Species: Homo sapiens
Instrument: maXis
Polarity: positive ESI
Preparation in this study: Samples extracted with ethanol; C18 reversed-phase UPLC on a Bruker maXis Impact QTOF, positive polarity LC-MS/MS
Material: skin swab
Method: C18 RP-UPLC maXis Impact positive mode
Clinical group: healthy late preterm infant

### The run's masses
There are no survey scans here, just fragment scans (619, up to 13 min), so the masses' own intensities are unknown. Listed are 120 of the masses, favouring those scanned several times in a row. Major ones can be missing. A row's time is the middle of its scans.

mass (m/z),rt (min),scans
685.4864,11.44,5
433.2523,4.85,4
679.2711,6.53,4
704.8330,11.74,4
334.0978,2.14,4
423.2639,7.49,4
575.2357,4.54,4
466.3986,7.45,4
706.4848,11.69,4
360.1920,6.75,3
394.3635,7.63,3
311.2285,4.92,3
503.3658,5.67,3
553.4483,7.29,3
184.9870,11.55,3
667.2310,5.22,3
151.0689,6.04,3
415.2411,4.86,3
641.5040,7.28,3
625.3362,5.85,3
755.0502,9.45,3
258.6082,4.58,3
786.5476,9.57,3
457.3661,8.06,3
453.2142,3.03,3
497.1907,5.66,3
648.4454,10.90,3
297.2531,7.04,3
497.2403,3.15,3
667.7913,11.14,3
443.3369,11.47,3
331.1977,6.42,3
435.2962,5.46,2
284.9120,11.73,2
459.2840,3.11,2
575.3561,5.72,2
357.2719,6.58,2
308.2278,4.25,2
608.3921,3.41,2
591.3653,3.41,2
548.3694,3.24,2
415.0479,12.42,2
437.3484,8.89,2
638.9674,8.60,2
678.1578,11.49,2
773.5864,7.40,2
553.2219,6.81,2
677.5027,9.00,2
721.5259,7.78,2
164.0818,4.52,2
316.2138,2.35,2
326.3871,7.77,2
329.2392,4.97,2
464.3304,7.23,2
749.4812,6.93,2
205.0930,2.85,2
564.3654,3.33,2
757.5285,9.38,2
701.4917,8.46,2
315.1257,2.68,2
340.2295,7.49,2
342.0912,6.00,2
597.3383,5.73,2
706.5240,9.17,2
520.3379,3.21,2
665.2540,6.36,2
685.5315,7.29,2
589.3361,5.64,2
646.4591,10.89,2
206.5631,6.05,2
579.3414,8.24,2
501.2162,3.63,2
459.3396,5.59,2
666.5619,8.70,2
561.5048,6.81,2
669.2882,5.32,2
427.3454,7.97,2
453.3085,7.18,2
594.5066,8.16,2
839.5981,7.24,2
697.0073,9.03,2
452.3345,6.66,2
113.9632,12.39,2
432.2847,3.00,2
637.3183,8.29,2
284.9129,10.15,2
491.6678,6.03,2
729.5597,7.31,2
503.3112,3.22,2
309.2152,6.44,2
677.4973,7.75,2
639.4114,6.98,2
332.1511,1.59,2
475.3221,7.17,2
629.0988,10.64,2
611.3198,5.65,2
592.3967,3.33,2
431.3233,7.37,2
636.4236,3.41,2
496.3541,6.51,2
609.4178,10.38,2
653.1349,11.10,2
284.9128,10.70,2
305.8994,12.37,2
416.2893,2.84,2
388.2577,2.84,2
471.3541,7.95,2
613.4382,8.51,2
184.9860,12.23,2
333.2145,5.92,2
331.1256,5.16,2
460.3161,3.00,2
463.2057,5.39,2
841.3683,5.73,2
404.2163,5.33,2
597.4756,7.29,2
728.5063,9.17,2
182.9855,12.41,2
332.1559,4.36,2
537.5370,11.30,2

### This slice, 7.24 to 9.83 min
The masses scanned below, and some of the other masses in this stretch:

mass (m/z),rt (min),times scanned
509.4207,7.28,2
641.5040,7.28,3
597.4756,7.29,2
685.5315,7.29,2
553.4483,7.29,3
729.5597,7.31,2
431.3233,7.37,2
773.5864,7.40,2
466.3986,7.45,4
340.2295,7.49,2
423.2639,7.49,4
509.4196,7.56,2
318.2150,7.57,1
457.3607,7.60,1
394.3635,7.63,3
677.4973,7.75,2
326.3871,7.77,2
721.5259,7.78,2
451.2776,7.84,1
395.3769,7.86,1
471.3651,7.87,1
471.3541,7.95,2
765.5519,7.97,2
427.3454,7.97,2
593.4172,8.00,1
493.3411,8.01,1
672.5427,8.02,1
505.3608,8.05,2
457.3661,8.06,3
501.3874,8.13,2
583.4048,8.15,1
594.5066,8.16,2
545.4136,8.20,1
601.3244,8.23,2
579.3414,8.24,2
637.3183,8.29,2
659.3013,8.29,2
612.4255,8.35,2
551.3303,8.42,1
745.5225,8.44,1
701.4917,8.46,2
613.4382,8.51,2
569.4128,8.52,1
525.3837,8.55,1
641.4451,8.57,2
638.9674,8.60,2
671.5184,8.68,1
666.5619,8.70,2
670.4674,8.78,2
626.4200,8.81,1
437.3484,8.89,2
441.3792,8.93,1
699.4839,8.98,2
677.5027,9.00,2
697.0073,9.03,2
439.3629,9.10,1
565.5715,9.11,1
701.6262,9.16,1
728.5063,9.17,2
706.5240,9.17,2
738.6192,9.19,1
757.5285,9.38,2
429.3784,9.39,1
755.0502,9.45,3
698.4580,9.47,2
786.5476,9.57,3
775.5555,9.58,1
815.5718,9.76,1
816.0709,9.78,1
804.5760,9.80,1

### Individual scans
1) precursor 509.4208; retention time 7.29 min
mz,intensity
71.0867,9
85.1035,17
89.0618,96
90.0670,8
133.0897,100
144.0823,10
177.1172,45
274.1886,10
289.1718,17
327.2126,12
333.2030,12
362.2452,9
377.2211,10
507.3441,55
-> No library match. No formula scored well. Fragments with one fitting formula: 89.0618 C4H9O2+, 71.0867 C5H11+. Possible markers: 89.0618 (polyethylene glycol unit).

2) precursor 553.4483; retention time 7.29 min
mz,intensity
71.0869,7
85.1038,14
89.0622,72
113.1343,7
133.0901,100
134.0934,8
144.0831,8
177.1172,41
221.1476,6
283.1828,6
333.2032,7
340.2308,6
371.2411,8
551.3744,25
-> Ion formula probably C28H61N2O8+. Another ion of the same compound would help confirm this. Confidence 0.74.
Fragment ions:
71.0869 C5H11+
113.1343 C8H17+
221.1476 C9H21N2O4+
340.2308 C15H34NO7+
371.2411 C15H35N2O8+

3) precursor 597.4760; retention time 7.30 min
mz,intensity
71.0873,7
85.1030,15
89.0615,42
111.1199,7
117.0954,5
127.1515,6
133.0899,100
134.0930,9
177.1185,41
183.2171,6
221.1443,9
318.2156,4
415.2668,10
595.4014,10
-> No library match. No formula scored well. Fragments with one fitting formula: 89.0615 C4H9O2+, 85.1030 C6H13+, 71.0873 C5H11+. Possible markers: 89.0615 (polyethylene glycol unit).

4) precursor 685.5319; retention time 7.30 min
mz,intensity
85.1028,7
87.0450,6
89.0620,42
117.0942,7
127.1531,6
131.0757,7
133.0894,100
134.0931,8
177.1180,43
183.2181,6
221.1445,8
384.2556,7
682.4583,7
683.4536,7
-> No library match. No formula scored well. Fragments with one fitting formula: 87.0450 C4H7O2+, 85.1028 C6H13+.

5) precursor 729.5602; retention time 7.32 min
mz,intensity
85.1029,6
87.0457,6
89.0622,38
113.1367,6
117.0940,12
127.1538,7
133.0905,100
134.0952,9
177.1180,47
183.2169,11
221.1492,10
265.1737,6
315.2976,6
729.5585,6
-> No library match. No formula scored well. Fragments with one fitting formula: 87.0457 C4H7O2+, 85.1029 C6H13+.

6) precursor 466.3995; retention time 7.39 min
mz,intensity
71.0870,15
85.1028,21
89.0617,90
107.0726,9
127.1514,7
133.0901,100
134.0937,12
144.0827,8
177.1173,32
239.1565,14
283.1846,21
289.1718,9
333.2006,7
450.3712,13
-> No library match. No formula scored well. Fragments with one fitting formula: 89.0617 C4H9O2+, 85.1028 C6H13+, 71.0870 C5H11+. Possible markers: 89.0617 (polyethylene glycol unit).

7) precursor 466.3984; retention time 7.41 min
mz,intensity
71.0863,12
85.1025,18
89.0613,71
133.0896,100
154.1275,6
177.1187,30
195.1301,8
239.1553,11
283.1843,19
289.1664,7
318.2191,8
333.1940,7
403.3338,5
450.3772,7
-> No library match. No formula scored well. Fragments with one fitting formula: 89.0613 C4H9O2+, 85.1025 C6H13+, 71.0863 C5H11+. Possible markers: 89.0613 (polyethylene glycol unit).

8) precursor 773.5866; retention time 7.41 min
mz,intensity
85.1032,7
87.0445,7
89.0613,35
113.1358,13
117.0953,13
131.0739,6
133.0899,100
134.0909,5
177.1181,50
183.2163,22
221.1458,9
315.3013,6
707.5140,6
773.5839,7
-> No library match. No formula scored well. Fragments with one fitting formula: 89.0613 C4H9O2+, 87.0445 C4H7O2+, 85.1032 C6H13+. Possible markers: 89.0613 (polyethylene glycol unit).

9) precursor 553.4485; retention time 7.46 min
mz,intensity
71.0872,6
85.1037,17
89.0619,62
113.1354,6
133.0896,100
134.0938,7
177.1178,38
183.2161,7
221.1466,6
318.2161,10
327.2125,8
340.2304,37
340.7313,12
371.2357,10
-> Ion formula probably C28H61N2O8+. Another ion of the same compound would help confirm this. Some main peaks are unassigned, so the spectrum may be mixed.

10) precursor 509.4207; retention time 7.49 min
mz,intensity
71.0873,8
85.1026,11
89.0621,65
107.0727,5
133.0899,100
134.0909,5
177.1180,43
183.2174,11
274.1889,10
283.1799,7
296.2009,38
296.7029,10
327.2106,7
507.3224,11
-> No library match. No formula scored well. Fragments with one fitting formula: 85.1026 C6H13+, 71.0873 C5H11+.

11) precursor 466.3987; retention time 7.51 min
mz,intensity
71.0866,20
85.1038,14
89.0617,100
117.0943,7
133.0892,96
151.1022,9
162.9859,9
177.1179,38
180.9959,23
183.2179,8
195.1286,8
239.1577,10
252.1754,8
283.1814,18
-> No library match. No formula scored well. Fragments with one fitting formula: 89.0617 C4H9O2+, 71.0866 C5H11+. Possible markers: 89.0617 (polyethylene glycol unit).

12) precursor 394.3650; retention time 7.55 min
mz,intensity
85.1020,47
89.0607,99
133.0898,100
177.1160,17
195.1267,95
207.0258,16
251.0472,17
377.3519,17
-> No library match. No formula scored well. Fragments with one fitting formula: 89.0607 C4H9O2+, 85.1020 C6H13+. Possible markers: 89.0607 (polyethylene glycol unit).

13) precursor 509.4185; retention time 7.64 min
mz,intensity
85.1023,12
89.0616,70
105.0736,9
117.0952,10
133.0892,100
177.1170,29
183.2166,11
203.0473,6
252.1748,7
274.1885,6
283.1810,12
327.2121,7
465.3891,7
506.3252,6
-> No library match. No formula scored well. Fragments with one fitting formula: 89.0616 C4H9O2+, 85.1023 C6H13+. Possible markers: 89.0616 (polyethylene glycol unit).

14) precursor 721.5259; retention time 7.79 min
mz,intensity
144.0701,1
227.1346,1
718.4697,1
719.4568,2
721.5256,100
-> Ion formula probably C40H74NaO9+. Another ion of the same compound would help confirm this.

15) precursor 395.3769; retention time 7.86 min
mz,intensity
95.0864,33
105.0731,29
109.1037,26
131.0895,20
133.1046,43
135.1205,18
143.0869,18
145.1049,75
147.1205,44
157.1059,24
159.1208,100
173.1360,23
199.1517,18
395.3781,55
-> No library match. No formula scored well. Fragments with one fitting formula: 95.0864 C7H11+.

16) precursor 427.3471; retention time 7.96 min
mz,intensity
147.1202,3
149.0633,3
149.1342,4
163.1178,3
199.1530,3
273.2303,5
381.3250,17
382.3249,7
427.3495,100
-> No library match. No formula scored well. Neutral losses: CH3NO to 382.3249. Fragments with one fitting formula: 149.1342 C11H17+.

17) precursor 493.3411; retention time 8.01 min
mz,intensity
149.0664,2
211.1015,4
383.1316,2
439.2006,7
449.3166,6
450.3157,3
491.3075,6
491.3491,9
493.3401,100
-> Ion formula probably C29H46N2NaO3+. Another ion of the same compound would help confirm this.

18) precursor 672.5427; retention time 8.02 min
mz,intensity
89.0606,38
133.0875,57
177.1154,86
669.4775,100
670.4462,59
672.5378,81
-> Ion formula probably C38H74NO8+. A better scan would help confirm this. Confidence 0.74.

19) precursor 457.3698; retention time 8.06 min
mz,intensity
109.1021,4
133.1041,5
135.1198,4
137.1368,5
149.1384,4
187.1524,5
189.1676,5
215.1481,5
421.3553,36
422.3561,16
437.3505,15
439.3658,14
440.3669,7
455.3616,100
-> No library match. Ranked ion formulas (unconfirmed): C27H53O3S+, score 0.09.

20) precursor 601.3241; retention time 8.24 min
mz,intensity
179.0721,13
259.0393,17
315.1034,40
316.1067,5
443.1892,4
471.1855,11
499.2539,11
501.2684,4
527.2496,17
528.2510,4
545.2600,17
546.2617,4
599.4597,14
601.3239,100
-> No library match. Ranked ion formulas (unconfirmed): C30H49O12+, score 0.31. Neutral losses: C4H8 to 545.2600.

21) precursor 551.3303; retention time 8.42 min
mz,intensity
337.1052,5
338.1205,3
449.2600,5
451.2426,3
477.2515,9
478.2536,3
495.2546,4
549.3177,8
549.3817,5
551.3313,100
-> Ion C33H44FN2O4+, likely [M+H]+ of C33H43FN2O4; structure open. A better scan would help confirm this. Confidence 0.71.
Candidates for C33H43FN2O4 [M+H]+, with the chance of each:
Cc1nc2c(cc(C3CCC(C)(C)CC3)n2C)c(-c2cc(F)c3c(c2C)CCCO3)c1C(OC(C)(C)C)C(=O)O, p=27%
other, p=73%
Fragment ions:
338.1205 C20H17FNO3+
477.2515 C29H34FN2O3+ loss of C4H10O
551.3313 C33H44FN2O4+ (precursor)

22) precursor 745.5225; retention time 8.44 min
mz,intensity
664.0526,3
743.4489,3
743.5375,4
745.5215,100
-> Ion formula probably C38H79KN2O7P+. Another ion of the same compound would help confirm this.

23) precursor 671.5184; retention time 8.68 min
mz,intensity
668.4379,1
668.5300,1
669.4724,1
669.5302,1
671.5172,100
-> Ion formula probably C37H72N2O6P+. A better scan would help confirm this.

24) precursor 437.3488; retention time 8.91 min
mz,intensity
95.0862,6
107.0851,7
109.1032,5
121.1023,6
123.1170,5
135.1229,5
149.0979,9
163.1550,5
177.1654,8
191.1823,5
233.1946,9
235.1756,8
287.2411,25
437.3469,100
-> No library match. No formula scored well. Fragments with one fitting formula: 163.1550 C6H19N4O+, 121.1023 C9H13+, 109.1032 C8H13+, 95.0862 C7H11+.

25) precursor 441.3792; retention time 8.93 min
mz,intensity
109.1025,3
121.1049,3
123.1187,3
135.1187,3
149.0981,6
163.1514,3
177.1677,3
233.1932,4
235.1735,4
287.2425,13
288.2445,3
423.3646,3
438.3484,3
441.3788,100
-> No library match. No formula scored well. Fragments with one fitting formula: 135.1187 C10H15+, 123.1187 C9H15+, 109.1025 C8H13+.

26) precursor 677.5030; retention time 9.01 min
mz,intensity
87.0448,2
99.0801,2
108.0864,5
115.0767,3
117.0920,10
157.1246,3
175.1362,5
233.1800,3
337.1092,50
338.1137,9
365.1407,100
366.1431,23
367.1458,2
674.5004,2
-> Ion formula probably C37H70N2NaO7+. A better scan would help confirm this.

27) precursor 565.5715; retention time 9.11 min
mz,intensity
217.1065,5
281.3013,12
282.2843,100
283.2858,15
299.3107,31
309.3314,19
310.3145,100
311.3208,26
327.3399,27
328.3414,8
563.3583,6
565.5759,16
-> Ion formula C36H73N2O2+; adduct and structure open. A better scan would help confirm this.

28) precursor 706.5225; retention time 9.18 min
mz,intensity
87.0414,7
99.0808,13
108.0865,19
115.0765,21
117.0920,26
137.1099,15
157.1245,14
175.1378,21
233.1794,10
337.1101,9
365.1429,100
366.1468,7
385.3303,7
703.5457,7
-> Ion formula probably C41H73NO6P+. Another ion of the same compound would help confirm this.

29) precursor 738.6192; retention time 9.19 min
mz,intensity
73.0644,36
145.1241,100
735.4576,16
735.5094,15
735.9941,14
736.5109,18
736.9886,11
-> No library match. Ranked ion formulas (unconfirmed): C51H80NO2+, score 0.12.

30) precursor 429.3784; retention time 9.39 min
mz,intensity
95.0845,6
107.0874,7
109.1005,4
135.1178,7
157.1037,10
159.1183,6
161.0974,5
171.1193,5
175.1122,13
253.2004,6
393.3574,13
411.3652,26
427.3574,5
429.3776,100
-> Ion C29H49O2+, likely [M+H]+ of C29H48O2; structure open. Confidence 0.81. Likely class: Steroids and steroid derivatives. A better scan would help confirm this.
Candidates for C29H48O2 [M+H]+, with the chance of each:
CCC(CCC(C)C1CCC2C3C(=O)C=C4CC(O)CCC4(C)C3CCC12C)C(C)C, p=27%
CCC(CCC(C)C1CCC2C3C(C=O)=C4CC(O)CCC4(C)C3CCC12C)C(C)C, p=8%
Stigmastane-3,6-dione, CCC(CCC(C)C1CCC2C3CC(=O)C4CC(=O)CCC4(C)C3CCC12C)C(C)C, p=4%
CCC(CCC(C)C1CCC2C3C(=O)C(=O)C4CCCCC4(C)C3CCC12C)C(C)C, p=3%
other, p=58%
Fragment ions:
95.0845 C7H11+
107.0874 C8H11+
109.1005 C8H13+
135.1178 C10H15+
159.1183 C12H15+
161.0974 C11H13O+
175.1122 C12H15O+
411.3652 C29H47O+ loss of H2O
429.3776 C29H49O2+ (precursor)

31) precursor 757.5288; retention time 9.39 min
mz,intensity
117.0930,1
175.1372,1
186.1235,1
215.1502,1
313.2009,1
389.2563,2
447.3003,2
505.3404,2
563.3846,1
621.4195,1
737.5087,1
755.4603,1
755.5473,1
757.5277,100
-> Ion formula probably C42H75N2NaO6P+. Another ion of the same compound would help confirm this. Confidence 0.86.
Fragment ions:
117.0930 C6H13O2+
186.1235 C11H17NNa+
215.1502 C12H20N2Na+
757.5277 C42H75N2NaO6P+ (precursor)

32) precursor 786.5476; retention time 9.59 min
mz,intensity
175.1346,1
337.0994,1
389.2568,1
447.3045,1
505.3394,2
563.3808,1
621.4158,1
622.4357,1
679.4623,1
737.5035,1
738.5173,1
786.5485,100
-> A weak lead: PC O-36:6, C44H78NO7P, [M+Na]+. Another ion of the same compound would help confirm this. Confidence 0.66.
Fragment ions:
175.1346 C9H19O3+
622.4357 C37H62NNaO3P+
738.5173 C43H74NNaO5P+ loss of CH4O2
786.5485 C44H78NNaO7P+ (precursor)

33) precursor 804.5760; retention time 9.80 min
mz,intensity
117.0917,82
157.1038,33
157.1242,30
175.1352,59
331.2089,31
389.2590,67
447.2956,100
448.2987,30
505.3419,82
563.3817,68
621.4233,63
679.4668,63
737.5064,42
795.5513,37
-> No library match. No formula scored well. Fragments with one fitting formula: 157.1242 C9H17O2+.

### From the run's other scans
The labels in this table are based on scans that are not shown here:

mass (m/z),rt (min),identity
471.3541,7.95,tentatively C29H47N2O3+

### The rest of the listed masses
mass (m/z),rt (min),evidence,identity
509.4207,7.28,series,"probably a PEG-type polymer or detergent, in a series 44.026 Da apart in neutral mass"
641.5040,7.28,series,"probably a PEG-type polymer or detergent, in a series 44.026 Da apart in neutral mass"
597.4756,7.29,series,"probably a PEG-type polymer or detergent, in a series 44.026 Da apart in neutral mass"
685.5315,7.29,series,"probably a PEG-type polymer or detergent, in a series 44.026 Da apart in neutral mass"
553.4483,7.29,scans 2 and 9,tentatively C28H61N2O8+
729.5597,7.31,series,"probably a PEG-type polymer or detergent, in a series 44.026 Da apart in neutral mass"
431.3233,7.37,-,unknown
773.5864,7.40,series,"probably a PEG-type polymer or detergent, in a series 44.026 Da apart in neutral mass"
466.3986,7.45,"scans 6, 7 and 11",unknown
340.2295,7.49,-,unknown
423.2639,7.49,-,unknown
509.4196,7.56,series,"probably a PEG-type polymer or detergent, in a series 44.026 Da apart in neutral mass"
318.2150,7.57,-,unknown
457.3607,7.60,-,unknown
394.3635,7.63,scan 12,unknown
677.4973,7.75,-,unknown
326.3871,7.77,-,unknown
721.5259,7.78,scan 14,tentatively C40H74NaO9+
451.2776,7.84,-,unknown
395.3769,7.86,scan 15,unknown
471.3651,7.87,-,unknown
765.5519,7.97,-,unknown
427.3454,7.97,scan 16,unknown
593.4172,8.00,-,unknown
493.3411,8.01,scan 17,tentatively C29H46N2NaO3+
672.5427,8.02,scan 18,tentatively C38H74NO8+
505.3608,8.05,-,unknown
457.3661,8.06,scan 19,unknown
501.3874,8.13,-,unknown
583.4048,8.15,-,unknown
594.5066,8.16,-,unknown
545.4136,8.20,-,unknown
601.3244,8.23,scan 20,unknown
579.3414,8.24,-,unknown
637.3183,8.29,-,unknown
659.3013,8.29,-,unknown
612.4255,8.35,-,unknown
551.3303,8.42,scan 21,probably C33H43FN2O4 [M+H]+
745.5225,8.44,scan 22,tentatively C38H79KN2O7P+
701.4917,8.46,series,"probably a PEG-type polymer or detergent, in a series 44.026 Da apart in neutral mass"
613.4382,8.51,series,"probably a PEG-type polymer or detergent, in a series 44.026 Da apart in neutral mass"
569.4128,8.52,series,"probably a PEG-type polymer or detergent, in a series 44.026 Da apart in neutral mass"
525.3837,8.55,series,"probably a PEG-type polymer or detergent, in a series 44.026 Da apart in neutral mass"
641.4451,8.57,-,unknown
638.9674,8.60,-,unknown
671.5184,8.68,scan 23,tentatively C37H72N2O6P+
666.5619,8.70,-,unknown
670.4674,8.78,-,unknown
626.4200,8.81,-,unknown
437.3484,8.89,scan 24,unknown
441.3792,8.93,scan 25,unknown
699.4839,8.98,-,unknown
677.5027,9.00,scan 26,tentatively C37H70N2NaO7+
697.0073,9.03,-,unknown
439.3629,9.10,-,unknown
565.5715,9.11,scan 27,probably C36H73N2O2+
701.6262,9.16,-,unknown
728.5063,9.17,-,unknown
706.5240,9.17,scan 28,tentatively C41H73NO6P+
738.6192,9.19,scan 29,unknown
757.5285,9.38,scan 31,tentatively C42H75N2NaO6P+
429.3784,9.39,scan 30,probably C29H48O2 [M+H]+
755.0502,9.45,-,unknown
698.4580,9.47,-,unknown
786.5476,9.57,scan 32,"tentatively PC O-36:6, C44H78NO7P [M+Na]+"
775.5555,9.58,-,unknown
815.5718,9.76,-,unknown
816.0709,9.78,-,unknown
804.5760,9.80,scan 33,unknown